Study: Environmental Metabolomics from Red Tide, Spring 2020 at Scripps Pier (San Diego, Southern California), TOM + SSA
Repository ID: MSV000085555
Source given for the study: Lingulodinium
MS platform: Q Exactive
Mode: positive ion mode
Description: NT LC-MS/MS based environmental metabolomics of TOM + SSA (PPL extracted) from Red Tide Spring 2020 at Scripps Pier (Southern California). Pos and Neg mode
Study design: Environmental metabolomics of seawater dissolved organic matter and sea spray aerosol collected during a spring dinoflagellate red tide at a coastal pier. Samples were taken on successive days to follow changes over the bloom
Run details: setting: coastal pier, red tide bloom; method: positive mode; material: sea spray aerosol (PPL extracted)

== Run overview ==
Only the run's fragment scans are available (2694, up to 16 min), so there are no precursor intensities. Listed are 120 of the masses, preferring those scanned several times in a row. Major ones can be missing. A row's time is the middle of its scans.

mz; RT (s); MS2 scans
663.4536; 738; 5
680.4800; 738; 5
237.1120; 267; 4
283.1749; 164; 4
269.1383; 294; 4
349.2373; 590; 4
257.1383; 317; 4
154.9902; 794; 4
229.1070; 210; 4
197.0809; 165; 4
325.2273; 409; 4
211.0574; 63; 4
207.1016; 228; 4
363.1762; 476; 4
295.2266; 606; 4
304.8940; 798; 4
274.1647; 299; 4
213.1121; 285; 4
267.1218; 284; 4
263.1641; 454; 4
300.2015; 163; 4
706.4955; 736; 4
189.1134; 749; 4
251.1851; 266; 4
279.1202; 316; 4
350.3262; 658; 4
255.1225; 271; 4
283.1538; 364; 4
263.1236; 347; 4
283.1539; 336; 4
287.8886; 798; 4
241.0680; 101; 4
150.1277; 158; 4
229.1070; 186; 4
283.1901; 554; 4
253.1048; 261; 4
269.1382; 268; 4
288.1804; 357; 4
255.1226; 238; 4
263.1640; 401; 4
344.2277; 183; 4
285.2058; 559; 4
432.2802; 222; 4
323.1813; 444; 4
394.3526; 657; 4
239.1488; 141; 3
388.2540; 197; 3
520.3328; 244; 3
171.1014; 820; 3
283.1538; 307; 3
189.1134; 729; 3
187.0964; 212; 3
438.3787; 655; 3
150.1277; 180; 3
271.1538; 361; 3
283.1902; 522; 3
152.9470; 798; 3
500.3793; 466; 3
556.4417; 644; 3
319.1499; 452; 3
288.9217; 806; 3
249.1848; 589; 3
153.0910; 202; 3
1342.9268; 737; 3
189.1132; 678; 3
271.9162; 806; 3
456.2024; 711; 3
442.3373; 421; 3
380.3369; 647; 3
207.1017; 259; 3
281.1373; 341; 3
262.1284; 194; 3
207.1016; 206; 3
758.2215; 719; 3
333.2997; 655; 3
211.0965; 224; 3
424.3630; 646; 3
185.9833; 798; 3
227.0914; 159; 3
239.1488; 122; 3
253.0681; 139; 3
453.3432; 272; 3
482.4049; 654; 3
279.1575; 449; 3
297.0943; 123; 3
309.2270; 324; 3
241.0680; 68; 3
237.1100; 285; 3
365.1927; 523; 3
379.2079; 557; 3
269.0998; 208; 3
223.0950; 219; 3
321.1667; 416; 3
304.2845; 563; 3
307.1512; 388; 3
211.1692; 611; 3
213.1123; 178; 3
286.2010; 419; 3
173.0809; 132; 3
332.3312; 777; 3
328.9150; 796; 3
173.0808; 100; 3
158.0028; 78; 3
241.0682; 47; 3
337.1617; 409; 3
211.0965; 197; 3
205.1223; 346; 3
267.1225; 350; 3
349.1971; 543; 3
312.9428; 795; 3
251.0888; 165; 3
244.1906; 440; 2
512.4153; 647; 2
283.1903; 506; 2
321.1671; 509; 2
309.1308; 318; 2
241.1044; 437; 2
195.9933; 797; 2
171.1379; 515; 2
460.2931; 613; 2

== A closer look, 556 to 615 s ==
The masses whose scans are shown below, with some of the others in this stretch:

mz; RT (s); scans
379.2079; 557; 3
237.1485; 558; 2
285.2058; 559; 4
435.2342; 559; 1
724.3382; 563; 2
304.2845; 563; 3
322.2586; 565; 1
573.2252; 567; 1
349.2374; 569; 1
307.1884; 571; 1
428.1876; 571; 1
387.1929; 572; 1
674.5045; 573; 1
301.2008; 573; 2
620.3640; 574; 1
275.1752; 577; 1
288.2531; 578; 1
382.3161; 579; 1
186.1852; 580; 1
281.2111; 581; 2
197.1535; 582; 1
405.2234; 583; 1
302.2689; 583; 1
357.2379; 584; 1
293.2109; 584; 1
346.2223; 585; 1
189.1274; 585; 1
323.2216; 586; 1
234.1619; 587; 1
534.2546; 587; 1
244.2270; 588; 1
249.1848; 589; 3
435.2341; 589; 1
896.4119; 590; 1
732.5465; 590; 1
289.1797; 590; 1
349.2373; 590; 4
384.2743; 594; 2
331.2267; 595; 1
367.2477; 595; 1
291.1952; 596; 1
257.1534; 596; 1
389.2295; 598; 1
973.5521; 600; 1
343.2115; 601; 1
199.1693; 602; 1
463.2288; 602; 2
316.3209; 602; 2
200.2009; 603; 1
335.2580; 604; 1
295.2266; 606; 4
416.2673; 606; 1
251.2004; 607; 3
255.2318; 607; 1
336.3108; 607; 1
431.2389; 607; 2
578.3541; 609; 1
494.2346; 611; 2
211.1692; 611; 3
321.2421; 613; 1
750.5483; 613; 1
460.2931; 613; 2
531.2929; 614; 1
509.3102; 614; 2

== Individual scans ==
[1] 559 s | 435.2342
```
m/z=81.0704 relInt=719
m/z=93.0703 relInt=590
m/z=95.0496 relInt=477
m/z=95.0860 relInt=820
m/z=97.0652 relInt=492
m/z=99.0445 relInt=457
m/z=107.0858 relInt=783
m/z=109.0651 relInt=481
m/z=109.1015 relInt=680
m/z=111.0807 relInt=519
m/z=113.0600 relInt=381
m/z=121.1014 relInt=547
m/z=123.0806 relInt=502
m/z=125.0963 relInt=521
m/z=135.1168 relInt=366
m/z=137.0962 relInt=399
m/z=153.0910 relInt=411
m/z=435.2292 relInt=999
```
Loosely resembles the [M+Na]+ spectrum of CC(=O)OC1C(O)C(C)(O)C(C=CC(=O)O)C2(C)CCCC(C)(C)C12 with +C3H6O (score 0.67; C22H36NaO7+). Ranked ion formulas (unconfirmed): C20H39N2O4S2+, score 0.19; C19H35N2O9+, score 0.12. Fragments with one fitting formula: 135.1168 C10H15+, 125.0963 C8H13O+, 113.0600 C6H9O2+, 111.0807 C7H11O+, 109.1015 C8H13+, 109.0651 C7H9O+, 107.0858 C8H11+, 99.0445 C5H7O2+, 97.0652 C6H9O+, 95.0860 C7H11+, 95.0496 C6H7O+, 93.0703 C7H9+, 81.0704 C6H9+.

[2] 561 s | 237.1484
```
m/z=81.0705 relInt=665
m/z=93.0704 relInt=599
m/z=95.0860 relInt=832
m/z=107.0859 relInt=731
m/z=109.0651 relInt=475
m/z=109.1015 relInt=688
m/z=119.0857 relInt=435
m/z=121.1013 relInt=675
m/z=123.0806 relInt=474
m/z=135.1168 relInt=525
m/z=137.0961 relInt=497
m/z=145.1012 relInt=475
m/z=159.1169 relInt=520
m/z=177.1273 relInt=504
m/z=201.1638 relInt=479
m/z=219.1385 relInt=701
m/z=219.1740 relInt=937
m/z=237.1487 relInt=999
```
Ion formula C14H21O3+; adduct and structure open. Estimated probability 0.99.
Fragment ions:
- m/z 237.1487 C14H21O3+ (precursor)
- m/z 219.1385 C14H19O2+ (H2O lost)
- m/z 177.1273 C12H17O+ (C2H4O2 lost)
- m/z 159.1169 C12H15+ (C2H6O3 lost)
- m/z 145.1012 C11H13+ (C3H8O3 lost)
- m/z 135.1168 C10H15+
- m/z 119.0857 C9H11+
- m/z 109.1015 C8H13+
- m/z 109.0651 C7H9O+
- m/z 107.0859 C8H11+
- m/z 95.0860 C7H11+
- m/z 93.0704 C7H9+
- m/z 81.0705 C6H9+

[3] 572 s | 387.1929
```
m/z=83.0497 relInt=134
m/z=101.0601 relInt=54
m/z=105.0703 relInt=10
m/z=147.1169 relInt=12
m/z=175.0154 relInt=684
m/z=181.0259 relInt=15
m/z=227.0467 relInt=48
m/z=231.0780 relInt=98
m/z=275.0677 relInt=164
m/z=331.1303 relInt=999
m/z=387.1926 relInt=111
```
Ion formula C21H32KO4+; adduct and structure open. Another ion of the same compound would help confirm this. Estimated probability 0.93.
Fragment ions:
- m/z 387.1926 C21H32KO4+ (precursor)
- m/z 331.1303 C17H24KO4+ (C4H8 lost)
- m/z 275.0677 C13H16KO4+
- m/z 231.0780 C12H16KO2+
- m/z 227.0467 C12H12KO2+
- m/z 175.0154 C8H8KO2+
- m/z 101.0601 C5H9O2+
- m/z 83.0497 C5H7O+

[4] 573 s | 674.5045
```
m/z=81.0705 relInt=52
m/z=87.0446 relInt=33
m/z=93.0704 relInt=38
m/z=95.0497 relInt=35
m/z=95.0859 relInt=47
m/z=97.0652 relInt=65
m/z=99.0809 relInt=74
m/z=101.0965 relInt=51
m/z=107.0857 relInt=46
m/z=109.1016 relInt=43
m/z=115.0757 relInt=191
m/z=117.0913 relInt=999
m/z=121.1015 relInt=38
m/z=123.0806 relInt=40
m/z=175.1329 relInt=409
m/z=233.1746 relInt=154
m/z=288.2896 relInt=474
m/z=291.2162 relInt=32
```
Ion formula C33H72NO12+; adduct and structure open. Estimated probability 0.98.
Fragment ions:
- m/z 288.2896 C17H38NO2+
- m/z 233.1746 C12H25O4+
- m/z 175.1329 C9H19O3+
- m/z 117.0913 C6H13O2+
- m/z 115.0757 C6H11O2+
- m/z 109.1016 C8H13+
- m/z 107.0857 C8H11+
- m/z 101.0965 C6H13O+
- m/z 99.0809 C6H11O+
- m/z 97.0652 C6H9O+
- m/z 95.0859 C7H11+
- m/z 81.0705 C6H9+

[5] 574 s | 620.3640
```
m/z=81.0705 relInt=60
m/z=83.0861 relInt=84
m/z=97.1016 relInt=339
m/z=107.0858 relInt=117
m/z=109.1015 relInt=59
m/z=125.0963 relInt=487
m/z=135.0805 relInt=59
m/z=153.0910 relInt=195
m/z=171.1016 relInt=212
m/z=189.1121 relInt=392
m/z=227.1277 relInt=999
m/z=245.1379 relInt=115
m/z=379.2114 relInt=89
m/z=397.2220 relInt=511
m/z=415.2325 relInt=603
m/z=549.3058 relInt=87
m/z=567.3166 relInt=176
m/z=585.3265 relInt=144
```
Tentative composition C30H54NO12+.
Fragment ions:
- m/z 585.3265 C30H49O11+ (H2O + NH3 lost)
- m/z 567.3166 C30H47O10+ (2 H2O + NH3 lost)
- m/z 549.3058 C30H45O9+
- m/z 415.2325 C21H35O8+
- m/z 397.2220 C21H33O7+
- m/z 245.1379 C12H21O5+
- m/z 227.1277 C12H19O4+
- m/z 189.1121 C9H17O4+
- m/z 171.1016 C9H15O3+
- m/z 153.0910 C9H13O2+
- m/z 125.0963 C8H13O+
- m/z 109.1015 C8H13+
- m/z 107.0858 C8H11+
- m/z 97.1016 C7H13+
- m/z 83.0861 C6H11+
- m/z 81.0705 C6H9+

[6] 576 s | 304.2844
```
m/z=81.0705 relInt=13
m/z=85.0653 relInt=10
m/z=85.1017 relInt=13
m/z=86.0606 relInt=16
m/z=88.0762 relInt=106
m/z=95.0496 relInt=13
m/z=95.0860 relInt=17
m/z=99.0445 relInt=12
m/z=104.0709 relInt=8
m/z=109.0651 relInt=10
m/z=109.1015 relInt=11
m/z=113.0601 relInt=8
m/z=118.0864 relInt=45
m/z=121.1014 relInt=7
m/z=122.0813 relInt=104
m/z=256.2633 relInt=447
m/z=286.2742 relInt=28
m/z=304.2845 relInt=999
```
Ion formula C17H38NO3+; adduct and structure open. Estimated probability 1.00.
Fragment ions:
- m/z 304.2845 C17H38NO3+ (precursor)
- m/z 286.2742 C17H36NO2+ (H2O lost)
- m/z 256.2633 C16H34NO+ (CH4O2 lost)
- m/z 122.0813 C4H12NO3+
- m/z 118.0864 C5H12NO2+
- m/z 88.0762 C4H10NO+

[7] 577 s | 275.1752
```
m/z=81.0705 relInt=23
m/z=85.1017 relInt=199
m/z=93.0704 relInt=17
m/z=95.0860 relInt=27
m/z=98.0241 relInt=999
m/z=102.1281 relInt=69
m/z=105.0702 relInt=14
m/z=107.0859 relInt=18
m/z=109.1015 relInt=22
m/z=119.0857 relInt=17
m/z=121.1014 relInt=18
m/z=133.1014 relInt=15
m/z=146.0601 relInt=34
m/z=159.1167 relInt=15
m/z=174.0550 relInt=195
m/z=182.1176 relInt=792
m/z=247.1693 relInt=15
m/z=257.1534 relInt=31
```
Likely formula C16H22N2O2 ([M+H]+, ion C16H23N2O2+). Estimated probability 0.96. Likely class: Benzene and substituted derivatives.
Fragment ions:
- m/z 182.1176 C10H16NO2+ (C6H7N lost)
- m/z 174.0550 C10H8NO2+
- m/z 102.1281 C6H16N+
- m/z 98.0241 C4H4NO2+
- m/z 85.1017 C6H13+

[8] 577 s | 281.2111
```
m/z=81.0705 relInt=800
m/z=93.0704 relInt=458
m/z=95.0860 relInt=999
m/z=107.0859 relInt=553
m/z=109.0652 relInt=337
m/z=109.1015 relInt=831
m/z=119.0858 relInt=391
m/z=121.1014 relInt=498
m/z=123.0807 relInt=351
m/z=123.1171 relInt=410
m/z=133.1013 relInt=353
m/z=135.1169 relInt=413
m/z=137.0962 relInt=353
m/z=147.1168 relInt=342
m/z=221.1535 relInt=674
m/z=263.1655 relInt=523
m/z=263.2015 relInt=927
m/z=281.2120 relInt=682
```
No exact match. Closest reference: 5-hydroxyculmorin, CC1(C)C(O)CCC2(C)C3C(O)CC2(C)C(O)C31 ([M+H-H2O]+ 237.1849), shifted by +44.0262 (+C2H4O). (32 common, 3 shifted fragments) That gives C17H29O3+. Treat the relationship as a lead only.
Fragment ions:
- m/z 281.2120 C17H29O3+ (precursor)
- m/z 263.2015 C17H27O2+ (H2O lost)
- m/z 147.1168 C11H15+
- m/z 135.1169 C10H15+
- m/z 123.1171 C9H15+
- m/z 119.0858 C9H11+
- m/z 109.1015 C8H13+
- m/z 109.0652 C7H9O+
- m/z 107.0859 C8H11+
- m/z 95.0860 C7H11+
- m/z 93.0704 C7H9+
- m/z 81.0705 C6H9+

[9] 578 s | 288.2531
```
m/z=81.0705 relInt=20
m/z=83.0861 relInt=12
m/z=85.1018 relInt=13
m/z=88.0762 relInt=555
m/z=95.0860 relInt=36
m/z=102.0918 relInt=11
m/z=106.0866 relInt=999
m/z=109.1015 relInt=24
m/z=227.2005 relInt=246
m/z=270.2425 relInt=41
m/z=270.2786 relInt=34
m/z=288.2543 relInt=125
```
Putatively Lauryl diethanolamide (C16H33NO3, [M+H]+): CCCCCCCCCCCC(=O)N(CCO)CCO The spectrum does not place double bonds or branches. Compound class: Lipids and lipid-like molecules > Fatty Acyls.
Fragment ions:
- m/z 288.2543 C16H34NO3+ (precursor)
- m/z 270.2425 C16H32NO2+ (H2O lost)
- m/z 227.2005 C14H27O2+ (C2H7NO lost)
- m/z 109.1015 C8H13+
- m/z 106.0866 C4H12NO2+
- m/z 95.0860 C7H11+
- m/z 88.0762 C4H10NO+
- m/z 85.1018 C6H13+
- m/z 83.0861 C6H11+
- m/z 81.0705 C6H9+

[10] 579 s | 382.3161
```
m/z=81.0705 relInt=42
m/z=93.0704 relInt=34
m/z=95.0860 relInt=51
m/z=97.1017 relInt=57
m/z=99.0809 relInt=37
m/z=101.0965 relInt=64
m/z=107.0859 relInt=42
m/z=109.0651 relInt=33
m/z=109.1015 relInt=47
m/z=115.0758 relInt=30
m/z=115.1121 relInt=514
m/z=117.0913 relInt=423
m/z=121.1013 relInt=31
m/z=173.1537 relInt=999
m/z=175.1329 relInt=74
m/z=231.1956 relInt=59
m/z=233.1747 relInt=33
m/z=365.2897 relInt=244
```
Likely formula C19H40O6 ([M+NH4]+, ion C19H44NO6+). Estimated probability 0.95. Likely class: Organooxygen compounds.
Fragment ions:
- m/z 365.2897 C19H41O6+ (NH3 lost)
- m/z 175.1329 C9H19O3+
- m/z 173.1537 C10H21O2+
- m/z 117.0913 C6H13O2+
- m/z 115.1121 C7H15O+
- m/z 109.1015 C8H13+
- m/z 107.0859 C8H11+
- m/z 101.0965 C6H13O+
- m/z 97.1017 C7H13+
- m/z 95.0860 C7H11+
- m/z 81.0705 C6H9+
Ranked candidates for C19H40O6 [M+NH4]+:
- 5,8,11,14-tetramethyl-4,7,10,13,16-pentaoxaicosan-2-ol, CCCCOCC(C)OCC(C)OCC(C)OCC(C)OCC(C)O: 47%
- CCCCOC(C)COC(C)COC(C)COC(C)COC(C)CO: 11%
- CC(C)COC(C)COC(C)COC(C)COC(C)COC(C)CO: 9%
- none of these: 33%

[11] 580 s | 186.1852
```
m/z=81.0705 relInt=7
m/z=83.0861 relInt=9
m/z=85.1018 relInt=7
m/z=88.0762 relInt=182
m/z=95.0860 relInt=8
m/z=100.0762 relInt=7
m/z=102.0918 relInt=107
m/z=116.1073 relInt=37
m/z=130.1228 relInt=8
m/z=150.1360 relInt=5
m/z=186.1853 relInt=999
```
Likely formula C11H23NO ([M+H]+, ion C11H24NO+). Estimated probability 1.00.
Fragment ions:
- m/z 186.1853 C11H24NO+ (precursor)
- m/z 130.1228 C7H16NO+ (C4H8 lost)
- m/z 116.1073 C6H14NO+ (C5H10 lost)
- m/z 102.0918 C5H12NO+ (C6H12 lost)
- m/z 95.0860 C7H11+
- m/z 88.0762 C4H10NO+ (C7H14 lost)
- m/z 83.0861 C6H11+
Ranked candidates for C11H23NO [M+H]+:
- undecanamide, CCCCCCCCCCC(N)=O: 49%
- none of these: 51%

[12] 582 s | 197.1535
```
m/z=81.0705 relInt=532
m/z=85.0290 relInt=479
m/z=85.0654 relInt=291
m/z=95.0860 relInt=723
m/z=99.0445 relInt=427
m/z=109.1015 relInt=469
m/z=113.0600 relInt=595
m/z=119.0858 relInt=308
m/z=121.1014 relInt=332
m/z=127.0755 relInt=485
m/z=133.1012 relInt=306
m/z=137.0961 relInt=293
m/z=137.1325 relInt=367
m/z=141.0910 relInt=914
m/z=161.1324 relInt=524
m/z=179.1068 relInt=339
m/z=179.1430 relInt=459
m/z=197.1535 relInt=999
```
Ion formula C12H21O2+; adduct and structure open. Estimated probability 1.00.
Fragment ions:
- m/z 197.1535 C12H21O2+ (precursor)
- m/z 179.1430 C12H19O+ (H2O lost)
- m/z 161.1324 C12H17+ (2 H2O lost)
- m/z 141.0910 C8H13O2+ (C4H8 lost)
- m/z 137.1325 C10H17+ (C2H4O2 lost)
- m/z 127.0755 C7H11O2+ (C5H10 lost)
- m/z 119.0858 C9H11+
- m/z 113.0600 C6H9O2+ (C6H12 lost)
- m/z 109.1015 C8H13+ (C4H8O2 lost)
- m/z 99.0445 C5H7O2+ (C7H14 lost)
- m/z 95.0860 C7H11+
- m/z 85.0654 C5H9O+
- m/z 85.0290 C4H5O2+
- m/z 81.0705 C6H9+

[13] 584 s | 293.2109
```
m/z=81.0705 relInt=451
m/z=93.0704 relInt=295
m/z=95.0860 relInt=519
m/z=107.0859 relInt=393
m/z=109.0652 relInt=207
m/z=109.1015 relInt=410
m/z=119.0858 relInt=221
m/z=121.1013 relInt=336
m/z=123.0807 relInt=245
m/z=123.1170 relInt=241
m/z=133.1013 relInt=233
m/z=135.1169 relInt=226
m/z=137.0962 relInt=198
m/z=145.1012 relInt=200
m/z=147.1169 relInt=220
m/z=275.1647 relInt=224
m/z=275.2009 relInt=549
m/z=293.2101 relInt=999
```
Ion formula C18H29O3+; adduct and structure open. Estimated probability 1.00. Likely class: Fatty Acyls.
Fragment ions:
- m/z 293.2101 C18H29O3+ (precursor)
- m/z 275.2009 C18H27O2+ (H2O lost)
- m/z 147.1169 C11H15+
- m/z 145.1012 C11H13+
- m/z 135.1169 C10H15+
- m/z 123.1170 C9H15+
- m/z 119.0858 C9H11+
- m/z 109.1015 C8H13+
- m/z 109.0652 C7H9O+
- m/z 107.0859 C8H11+
- m/z 95.0860 C7H11+
- m/z 93.0704 C7H9+
- m/z 81.0705 C6H9+

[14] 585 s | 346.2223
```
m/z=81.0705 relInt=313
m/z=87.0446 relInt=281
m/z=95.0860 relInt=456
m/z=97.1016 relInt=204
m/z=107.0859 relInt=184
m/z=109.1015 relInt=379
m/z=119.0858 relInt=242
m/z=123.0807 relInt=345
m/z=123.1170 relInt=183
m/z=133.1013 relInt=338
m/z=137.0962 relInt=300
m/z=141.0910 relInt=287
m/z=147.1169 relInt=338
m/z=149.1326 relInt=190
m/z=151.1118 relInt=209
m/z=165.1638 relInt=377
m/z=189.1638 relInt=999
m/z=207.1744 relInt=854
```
Ion formula C17H32NO6+; adduct and structure open. Estimated probability 0.97.
Fragment ions:
- m/z 207.1744 C14H23O+
- m/z 189.1638 C14H21+
- m/z 165.1638 C12H21+
- m/z 151.1118 C10H15O+
- m/z 149.1326 C11H17+
- m/z 147.1169 C11H15+
- m/z 141.0910 C8H13O2+
- m/z 123.1170 C9H15+
- m/z 119.0858 C9H11+
- m/z 109.1015 C8H13+
- m/z 107.0859 C8H11+
- m/z 97.1016 C7H13+
- m/z 95.0860 C7H11+
- m/z 87.0446 C4H7O2+
- m/z 81.0705 C6H9+

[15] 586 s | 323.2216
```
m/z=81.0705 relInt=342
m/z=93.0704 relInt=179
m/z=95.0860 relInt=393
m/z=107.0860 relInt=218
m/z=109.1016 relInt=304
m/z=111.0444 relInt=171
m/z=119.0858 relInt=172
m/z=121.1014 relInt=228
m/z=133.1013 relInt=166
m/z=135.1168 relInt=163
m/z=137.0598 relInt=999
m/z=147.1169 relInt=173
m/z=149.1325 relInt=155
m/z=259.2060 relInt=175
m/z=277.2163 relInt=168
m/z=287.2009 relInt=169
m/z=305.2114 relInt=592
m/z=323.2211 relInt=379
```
Level 3: related to the [M+H]+ ion of 6-Oxocativic acid, CC1=CC(=O)C2C(C)(C)CCCC2(C)C1CCC(C)CC(=O)O, with +O -CH2 (+1.9793 Da). (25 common, 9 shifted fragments) That gives C19H30O4 ([M+H]+). Treat the relationship as a lead only.
Fragment ions:
- m/z 323.2211 C19H31O4+ (precursor)
- m/z 305.2114 C19H29O3+ (H2O lost)
- m/z 287.2009 C19H27O2+ (2 H2O lost)
- m/z 277.2163 C18H29O2+ (CH2O2 lost)
- m/z 259.2060 C18H27O+ (CH2O2 + H2O lost)
- m/z 149.1325 C11H17+
- m/z 147.1169 C11H15+
- m/z 137.0598 C8H9O2+
- m/z 135.1168 C10H15+
- m/z 119.0858 C9H11+
- m/z 111.0444 C6H7O2+
- m/z 109.1016 C8H13+
- m/z 107.0860 C8H11+
- m/z 95.0860 C7H11+
- m/z 93.0704 C7H9+
- m/z 81.0705 C6H9+

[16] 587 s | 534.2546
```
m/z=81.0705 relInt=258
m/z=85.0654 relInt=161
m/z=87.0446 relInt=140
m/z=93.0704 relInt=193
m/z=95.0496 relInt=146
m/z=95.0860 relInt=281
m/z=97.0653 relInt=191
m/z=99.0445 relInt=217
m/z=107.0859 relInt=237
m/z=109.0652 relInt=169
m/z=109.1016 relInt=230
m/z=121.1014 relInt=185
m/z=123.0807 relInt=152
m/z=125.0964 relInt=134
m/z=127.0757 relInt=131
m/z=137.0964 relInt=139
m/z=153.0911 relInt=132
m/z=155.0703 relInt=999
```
Likely formula C24H36O12 ([M+NH4]+, ion C24H40NO12+). Estimated probability 0.90.
Fragment ions:
- m/z 155.0703 C8H11O3+
- m/z 153.0911 C9H13O2+
- m/z 127.0757 C7H11O2+
- m/z 125.0964 C8H13O+
- m/z 109.1016 C8H13+
- m/z 109.0652 C7H9O+
- m/z 107.0859 C8H11+
- m/z 99.0445 C5H7O2+
- m/z 97.0653 C6H9O+
- m/z 95.0860 C7H11+
- m/z 95.0496 C6H7O+
- m/z 93.0704 C7H9+
- m/z 87.0446 C4H7O2+
- m/z 85.0654 C5H9O+
- m/z 81.0705 C6H9+
Ranked candidates for C24H36O12 [M+NH4]+:
- CC1CC(=O)OC(C)CC(=O)OC(C)CC(=O)OC(C)CC(=O)OC(C)CC(=O)OC(C)CC(=O)O1: 26%
- none of these: 74%

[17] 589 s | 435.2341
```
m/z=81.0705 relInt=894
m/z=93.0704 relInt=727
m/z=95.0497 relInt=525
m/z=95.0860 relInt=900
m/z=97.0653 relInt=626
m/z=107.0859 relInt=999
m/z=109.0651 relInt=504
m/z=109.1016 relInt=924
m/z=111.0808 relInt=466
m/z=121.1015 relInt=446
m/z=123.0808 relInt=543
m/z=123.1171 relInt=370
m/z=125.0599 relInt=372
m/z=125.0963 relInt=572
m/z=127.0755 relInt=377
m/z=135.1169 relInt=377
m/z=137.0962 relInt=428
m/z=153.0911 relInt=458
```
Tentative composition C22H36NaO7+. Another ion of the same compound would help confirm this. Estimated probability 0.82.
Fragment ions:
- m/z 153.0911 C9H13O2+
- m/z 135.1169 C10H15+
- m/z 127.0755 C7H11O2+
- m/z 125.0963 C8H13O+
- m/z 125.0599 C7H9O2+
- m/z 123.1171 C9H15+
- m/z 111.0808 C7H11O+
- m/z 109.1016 C8H13+
- m/z 109.0651 C7H9O+
- m/z 107.0859 C8H11+
- m/z 97.0653 C6H9O+
- m/z 95.0860 C7H11+
- m/z 95.0497 C6H7O+
- m/z 93.0704 C7H9+
- m/z 81.0705 C6H9+

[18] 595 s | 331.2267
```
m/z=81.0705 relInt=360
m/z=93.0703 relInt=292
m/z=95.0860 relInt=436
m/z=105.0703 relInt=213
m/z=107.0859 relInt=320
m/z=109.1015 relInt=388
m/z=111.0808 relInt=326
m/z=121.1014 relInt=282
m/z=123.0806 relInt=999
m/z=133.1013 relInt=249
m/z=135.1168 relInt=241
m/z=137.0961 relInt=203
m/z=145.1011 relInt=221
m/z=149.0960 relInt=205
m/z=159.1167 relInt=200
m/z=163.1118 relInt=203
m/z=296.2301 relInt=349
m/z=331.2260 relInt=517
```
Ion formula C21H31O3+; adduct and structure open. Estimated probability 1.00.
Fragment ions:
- m/z 331.2260 C21H31O3+ (precursor)
- m/z 163.1118 C11H15O+
- m/z 159.1167 C12H15+
- m/z 145.1011 C11H13+
- m/z 135.1168 C10H15+
- m/z 111.0808 C7H11O+
- m/z 109.1015 C8H13+
- m/z 107.0859 C8H11+
- m/z 105.0703 C8H9+
- m/z 95.0860 C7H11+
- m/z 93.0703 C7H9+
- m/z 81.0705 C6H9+

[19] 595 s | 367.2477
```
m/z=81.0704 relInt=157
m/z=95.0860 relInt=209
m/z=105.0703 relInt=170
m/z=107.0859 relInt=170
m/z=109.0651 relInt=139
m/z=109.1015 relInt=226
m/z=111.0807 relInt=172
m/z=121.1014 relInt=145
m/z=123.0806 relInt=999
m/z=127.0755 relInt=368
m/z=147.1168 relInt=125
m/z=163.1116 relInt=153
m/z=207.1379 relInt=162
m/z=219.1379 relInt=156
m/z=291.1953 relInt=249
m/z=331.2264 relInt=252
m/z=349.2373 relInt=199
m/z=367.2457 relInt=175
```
Ion formula C21H35O5+; adduct and structure open. Estimated probability 1.00.
Fragment ions:
- m/z 367.2457 C21H35O5+ (precursor)
- m/z 349.2373 C21H33O4+ (H2O lost)
- m/z 291.1953 C18H27O3+ (C3H8O2 lost)
- m/z 219.1379 C14H19O2+
- m/z 207.1379 C13H19O2+
- m/z 163.1116 C11H15O+
- m/z 147.1168 C11H15+
- m/z 127.0755 C7H11O2+
- m/z 111.0807 C7H11O+
- m/z 109.1015 C8H13+
- m/z 109.0651 C7H9O+
- m/z 107.0859 C8H11+
- m/z 105.0703 C8H9+
- m/z 95.0860 C7H11+
- m/z 81.0704 C6H9+

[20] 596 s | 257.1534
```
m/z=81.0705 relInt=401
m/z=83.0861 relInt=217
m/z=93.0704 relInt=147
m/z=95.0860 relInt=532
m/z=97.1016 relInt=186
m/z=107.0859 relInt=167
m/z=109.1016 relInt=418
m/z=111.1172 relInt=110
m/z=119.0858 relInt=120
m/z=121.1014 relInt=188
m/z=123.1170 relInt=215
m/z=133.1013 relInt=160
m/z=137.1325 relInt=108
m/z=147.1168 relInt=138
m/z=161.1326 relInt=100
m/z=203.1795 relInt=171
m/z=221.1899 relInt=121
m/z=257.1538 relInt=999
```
Ion formula C17H21O2+; adduct and structure open. Estimated probability 0.99.
Fragment ions:
- m/z 257.1538 C17H21O2+ (precursor)
- m/z 161.1326 C12H17+ (C5H4O2 lost)
- m/z 147.1168 C11H15+
- m/z 137.1325 C10H17+
- m/z 123.1170 C9H15+
- m/z 119.0858 C9H11+
- m/z 111.1172 C8H15+
- m/z 109.1016 C8H13+
- m/z 107.0859 C8H11+
- m/z 97.1016 C7H13+
- m/z 95.0860 C7H11+
- m/z 93.0704 C7H9+
- m/z 83.0861 C6H11+
- m/z 81.0705 C6H9+

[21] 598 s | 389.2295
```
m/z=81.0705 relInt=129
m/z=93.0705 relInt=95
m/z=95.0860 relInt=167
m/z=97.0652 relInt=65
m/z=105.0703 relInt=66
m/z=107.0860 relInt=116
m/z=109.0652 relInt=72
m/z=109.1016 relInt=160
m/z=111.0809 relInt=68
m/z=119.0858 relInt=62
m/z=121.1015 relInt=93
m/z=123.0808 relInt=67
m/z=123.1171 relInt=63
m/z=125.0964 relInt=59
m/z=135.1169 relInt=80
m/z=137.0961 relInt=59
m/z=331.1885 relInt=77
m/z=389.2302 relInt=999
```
Likely formula C21H34O5 ([M+Na]+, ion C21H34NaO5+). Estimated probability 0.98.
Fragment ions:
- m/z 389.2302 C21H34NaO5+ (precursor)
- m/z 331.1885 C18H28NaO4+ (C3H6O lost)
- m/z 135.1169 C10H15+
- m/z 125.0964 C8H13O+
- m/z 123.1171 C9H15+
- m/z 119.0858 C9H11+
- m/z 111.0809 C7H11O+
- m/z 109.1016 C8H13+
- m/z 109.0652 C7H9O+
- m/z 107.0860 C8H11+
- m/z 105.0703 C8H9+
- m/z 97.0652 C6H9O+
- m/z 95.0860 C7H11+
- m/z 93.0705 C7H9+
- m/z 81.0705 C6H9+

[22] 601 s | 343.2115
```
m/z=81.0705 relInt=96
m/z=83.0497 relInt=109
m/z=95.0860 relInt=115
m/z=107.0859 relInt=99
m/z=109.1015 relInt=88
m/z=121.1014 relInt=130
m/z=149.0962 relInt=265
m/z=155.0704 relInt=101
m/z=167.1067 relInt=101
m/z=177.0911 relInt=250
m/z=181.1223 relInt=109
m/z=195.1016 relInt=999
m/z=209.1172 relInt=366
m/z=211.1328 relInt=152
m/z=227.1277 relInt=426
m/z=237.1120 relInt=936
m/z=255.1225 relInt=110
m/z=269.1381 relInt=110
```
Likely formula C18H30O6 ([M+H]+, ion C18H31O6+). Estimated probability 0.92.
Fragment ions:
- m/z 269.1381 C14H21O5+ (C4H10O lost)
- m/z 255.1225 C13H19O5+ (C5H12O lost)
- m/z 227.1277 C12H19O4+
- m/z 211.1328 C12H19O3+
- m/z 209.1172 C12H17O3+
- m/z 195.1016 C11H15O3+
- m/z 181.1223 C11H17O2+
- m/z 177.0911 C11H13O2+
- m/z 167.1067 C10H15O2+
- m/z 155.0704 C8H11O3+
- m/z 109.1015 C8H13+
- m/z 107.0859 C8H11+
- m/z 95.0860 C7H11+
- m/z 83.0497 C5H7O+
- m/z 81.0705 C6H9+

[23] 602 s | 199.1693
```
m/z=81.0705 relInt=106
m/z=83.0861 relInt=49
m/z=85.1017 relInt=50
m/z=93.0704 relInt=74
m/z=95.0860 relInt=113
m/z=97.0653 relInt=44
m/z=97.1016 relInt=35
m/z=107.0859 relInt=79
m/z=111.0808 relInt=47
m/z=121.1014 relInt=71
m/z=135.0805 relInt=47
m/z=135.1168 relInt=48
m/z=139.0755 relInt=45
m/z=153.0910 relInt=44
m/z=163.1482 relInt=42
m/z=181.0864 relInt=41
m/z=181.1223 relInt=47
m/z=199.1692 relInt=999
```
Likely formula C12H22O2 ([M+H]+, ion C12H23O2+). Estimated probability 1.00.
Fragment ions:
- m/z 199.1692 C12H23O2+ (precursor)
- m/z 163.1482 C12H19+ (2 H2O lost)
- m/z 135.1168 C10H15+
- m/z 111.0808 C7H11O+ (C5H12O lost)
- m/z 107.0859 C8H11+
- m/z 97.1016 C7H13+
- m/z 97.0653 C6H9O+
- m/z 95.0860 C7H11+
- m/z 93.0704 C7H9+
- m/z 85.1017 C6H13+
- m/z 83.0861 C6H11+
- m/z 81.0705 C6H9+
Ranked candidates for C12H22O2 [M+H]+:
- 9-Decenyl acetate, C=CCCCCCCCCOC(C)=O: 6%
- Allyl nonanoate, C=CCOC(=O)CCCCCCCC: 5%
- none of these: 89%

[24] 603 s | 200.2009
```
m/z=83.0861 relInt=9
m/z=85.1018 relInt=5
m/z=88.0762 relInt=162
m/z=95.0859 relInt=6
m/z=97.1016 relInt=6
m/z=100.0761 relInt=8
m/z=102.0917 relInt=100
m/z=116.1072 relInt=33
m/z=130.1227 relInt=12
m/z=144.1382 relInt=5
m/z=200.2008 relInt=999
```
[M+H]+ of C12H25NO; probably Dodecanamide, CCCCCCCCCCCC(N)=O or a near isomer. Estimated probability 0.82. Likely class: Fatty Acyls.
Fragment ions:
- m/z 200.2008 C12H26NO+ (precursor)
- m/z 130.1227 C7H16NO+ (C5H10 lost)
- m/z 116.1072 C6H14NO+ (C6H12 lost)
- m/z 102.0917 C5H12NO+ (C7H14 lost)
- m/z 100.0761 C5H10NO+
- m/z 88.0762 C4H10NO+
- m/z 83.0861 C6H11+

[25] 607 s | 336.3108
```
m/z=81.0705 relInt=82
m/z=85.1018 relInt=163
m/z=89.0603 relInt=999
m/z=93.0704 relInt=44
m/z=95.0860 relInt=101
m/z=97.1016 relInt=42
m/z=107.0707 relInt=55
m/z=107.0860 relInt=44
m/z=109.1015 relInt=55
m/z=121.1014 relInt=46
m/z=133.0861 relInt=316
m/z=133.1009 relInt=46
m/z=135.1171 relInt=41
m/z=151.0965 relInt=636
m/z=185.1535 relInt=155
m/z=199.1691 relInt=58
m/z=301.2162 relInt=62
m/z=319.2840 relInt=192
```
[M+NH4]+ of C18H38O4; a weak lead is Triethylene Glycol Monododecyl Ether, CCCCCCCCCCCCOCCOCCOCCO or something close to it. Estimated probability 0.69. Likely class: Organooxygen compounds.
Fragment ions:
- m/z 319.2840 C18H39O4+ (NH3 lost)
- m/z 151.0965 C6H15O4+
- m/z 135.1171 C10H15+
- m/z 109.1015 C8H13+
- m/z 107.0860 C8H11+
- m/z 107.0707 C4H11O3+
- m/z 97.1016 C7H13+
- m/z 95.0860 C7H11+
- m/z 93.0704 C7H9+
- m/z 85.1018 C6H13+
- m/z 81.0705 C6H9+

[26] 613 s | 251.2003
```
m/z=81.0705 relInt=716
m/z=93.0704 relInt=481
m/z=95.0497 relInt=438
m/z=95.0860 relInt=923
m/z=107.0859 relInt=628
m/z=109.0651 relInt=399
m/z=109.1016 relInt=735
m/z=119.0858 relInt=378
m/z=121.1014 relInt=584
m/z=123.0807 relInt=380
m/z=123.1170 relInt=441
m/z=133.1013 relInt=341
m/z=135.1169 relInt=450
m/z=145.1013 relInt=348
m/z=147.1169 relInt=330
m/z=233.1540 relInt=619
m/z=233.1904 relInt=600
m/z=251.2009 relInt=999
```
Ion formula C16H27O2+; adduct and structure open. Estimated probability 1.00.
Fragment ions:
- m/z 251.2009 C16H27O2+ (precursor)
- m/z 233.1904 C16H25O+ (H2O lost)
- m/z 147.1169 C11H15+
- m/z 135.1169 C10H15+
- m/z 123.1170 C9H15+
- m/z 119.0858 C9H11+
- m/z 109.1016 C8H13+
- m/z 109.0651 C7H9O+
- m/z 107.0859 C8H11+
- m/z 95.0860 C7H11+
- m/z 95.0497 C6H7O+
- m/z 93.0704 C7H9+
- m/z 81.0705 C6H9+

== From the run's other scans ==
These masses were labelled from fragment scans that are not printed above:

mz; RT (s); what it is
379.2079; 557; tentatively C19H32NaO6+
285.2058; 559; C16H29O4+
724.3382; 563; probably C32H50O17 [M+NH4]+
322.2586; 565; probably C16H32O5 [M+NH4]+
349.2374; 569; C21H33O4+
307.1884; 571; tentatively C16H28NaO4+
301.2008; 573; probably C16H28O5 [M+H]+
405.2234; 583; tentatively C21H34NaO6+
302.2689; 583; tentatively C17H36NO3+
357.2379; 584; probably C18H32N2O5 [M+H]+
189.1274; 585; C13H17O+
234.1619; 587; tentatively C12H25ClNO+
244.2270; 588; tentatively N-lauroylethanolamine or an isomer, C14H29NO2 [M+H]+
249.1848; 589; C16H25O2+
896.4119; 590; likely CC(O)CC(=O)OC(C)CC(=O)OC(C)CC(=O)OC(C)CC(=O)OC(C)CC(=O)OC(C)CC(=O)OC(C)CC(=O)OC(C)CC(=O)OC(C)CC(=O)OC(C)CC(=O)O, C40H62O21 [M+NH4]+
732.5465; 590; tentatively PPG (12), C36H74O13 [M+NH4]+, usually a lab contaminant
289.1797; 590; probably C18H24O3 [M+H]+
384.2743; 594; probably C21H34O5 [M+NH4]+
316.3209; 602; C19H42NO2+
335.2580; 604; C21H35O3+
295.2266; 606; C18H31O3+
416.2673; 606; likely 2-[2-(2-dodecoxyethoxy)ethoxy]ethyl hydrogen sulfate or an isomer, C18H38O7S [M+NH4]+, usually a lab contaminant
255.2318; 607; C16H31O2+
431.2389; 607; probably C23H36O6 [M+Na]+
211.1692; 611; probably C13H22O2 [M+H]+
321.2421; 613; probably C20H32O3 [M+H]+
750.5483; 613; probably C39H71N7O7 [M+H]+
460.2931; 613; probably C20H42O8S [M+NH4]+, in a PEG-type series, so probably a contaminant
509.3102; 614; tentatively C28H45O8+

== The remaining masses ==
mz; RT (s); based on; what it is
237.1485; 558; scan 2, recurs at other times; C14H21O3+ (perhaps background, or a peak's tail)
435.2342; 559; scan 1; unassigned
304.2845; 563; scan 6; C17H38NO3+
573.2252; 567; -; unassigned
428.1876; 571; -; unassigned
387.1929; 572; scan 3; probably C21H32KO4+
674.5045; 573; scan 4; C33H72NO12+
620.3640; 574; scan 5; tentatively C30H54NO12+
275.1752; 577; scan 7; probably C16H22N2O2 [M+H]+
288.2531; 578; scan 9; putatively Lauryl diethanolamide or an isomer, C16H33NO3 [M+H]+, usually a lab contaminant
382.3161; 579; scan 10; probably C19H40O6 [M+NH4]+
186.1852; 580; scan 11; probably C11H23NO [M+H]+
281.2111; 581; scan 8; C17H29O3+
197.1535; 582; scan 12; C12H21O2+
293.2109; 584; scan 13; C18H29O3+
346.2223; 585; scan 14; C17H32NO6+
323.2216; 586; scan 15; probably C19H30O4 [M+H]+
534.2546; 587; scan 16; probably C24H36O12 [M+NH4]+
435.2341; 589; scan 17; tentatively C22H36NaO7+
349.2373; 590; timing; probably [M+H-H2O]+ of the molecule that gives 384.2743 (C21H34O5)
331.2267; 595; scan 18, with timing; probably [M+H-2H2O]+ of the molecule that gives 384.2743 (C21H34O5)
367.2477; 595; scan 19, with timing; probably [M+H]+ of the molecule that gives 384.2743 (C21H34O5)
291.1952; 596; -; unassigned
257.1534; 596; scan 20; C17H21O2+
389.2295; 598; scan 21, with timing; probably [M+Na]+ of the molecule that gives 384.2743 (C21H34O5)
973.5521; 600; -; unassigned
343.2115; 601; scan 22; probably C18H30O6 [M+H]+
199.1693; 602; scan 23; probably C12H22O2 [M+H]+
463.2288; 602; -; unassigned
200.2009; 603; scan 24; likely Dodecanamide or an isomer, C12H25NO [M+H]+, usually a lab contaminant
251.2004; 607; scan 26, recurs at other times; C16H27O2+ (perhaps background, or a peak's tail)
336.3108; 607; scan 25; tentatively Triethylene Glycol Monododecyl Ether or an isomer, C18H38O4 [M+NH4]+, usually a lab contaminant
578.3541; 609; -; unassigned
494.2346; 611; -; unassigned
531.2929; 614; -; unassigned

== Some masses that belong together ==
- At 594 s, 5 masses probably come from one molecule, C21H34O5: 384.2743 [M+NH4]+, 367.2477 [M+H]+, 389.2295 [M+Na]+, 349.2373 [M+H-H2O]+ and 331.2267 [M+H-2H2O]+.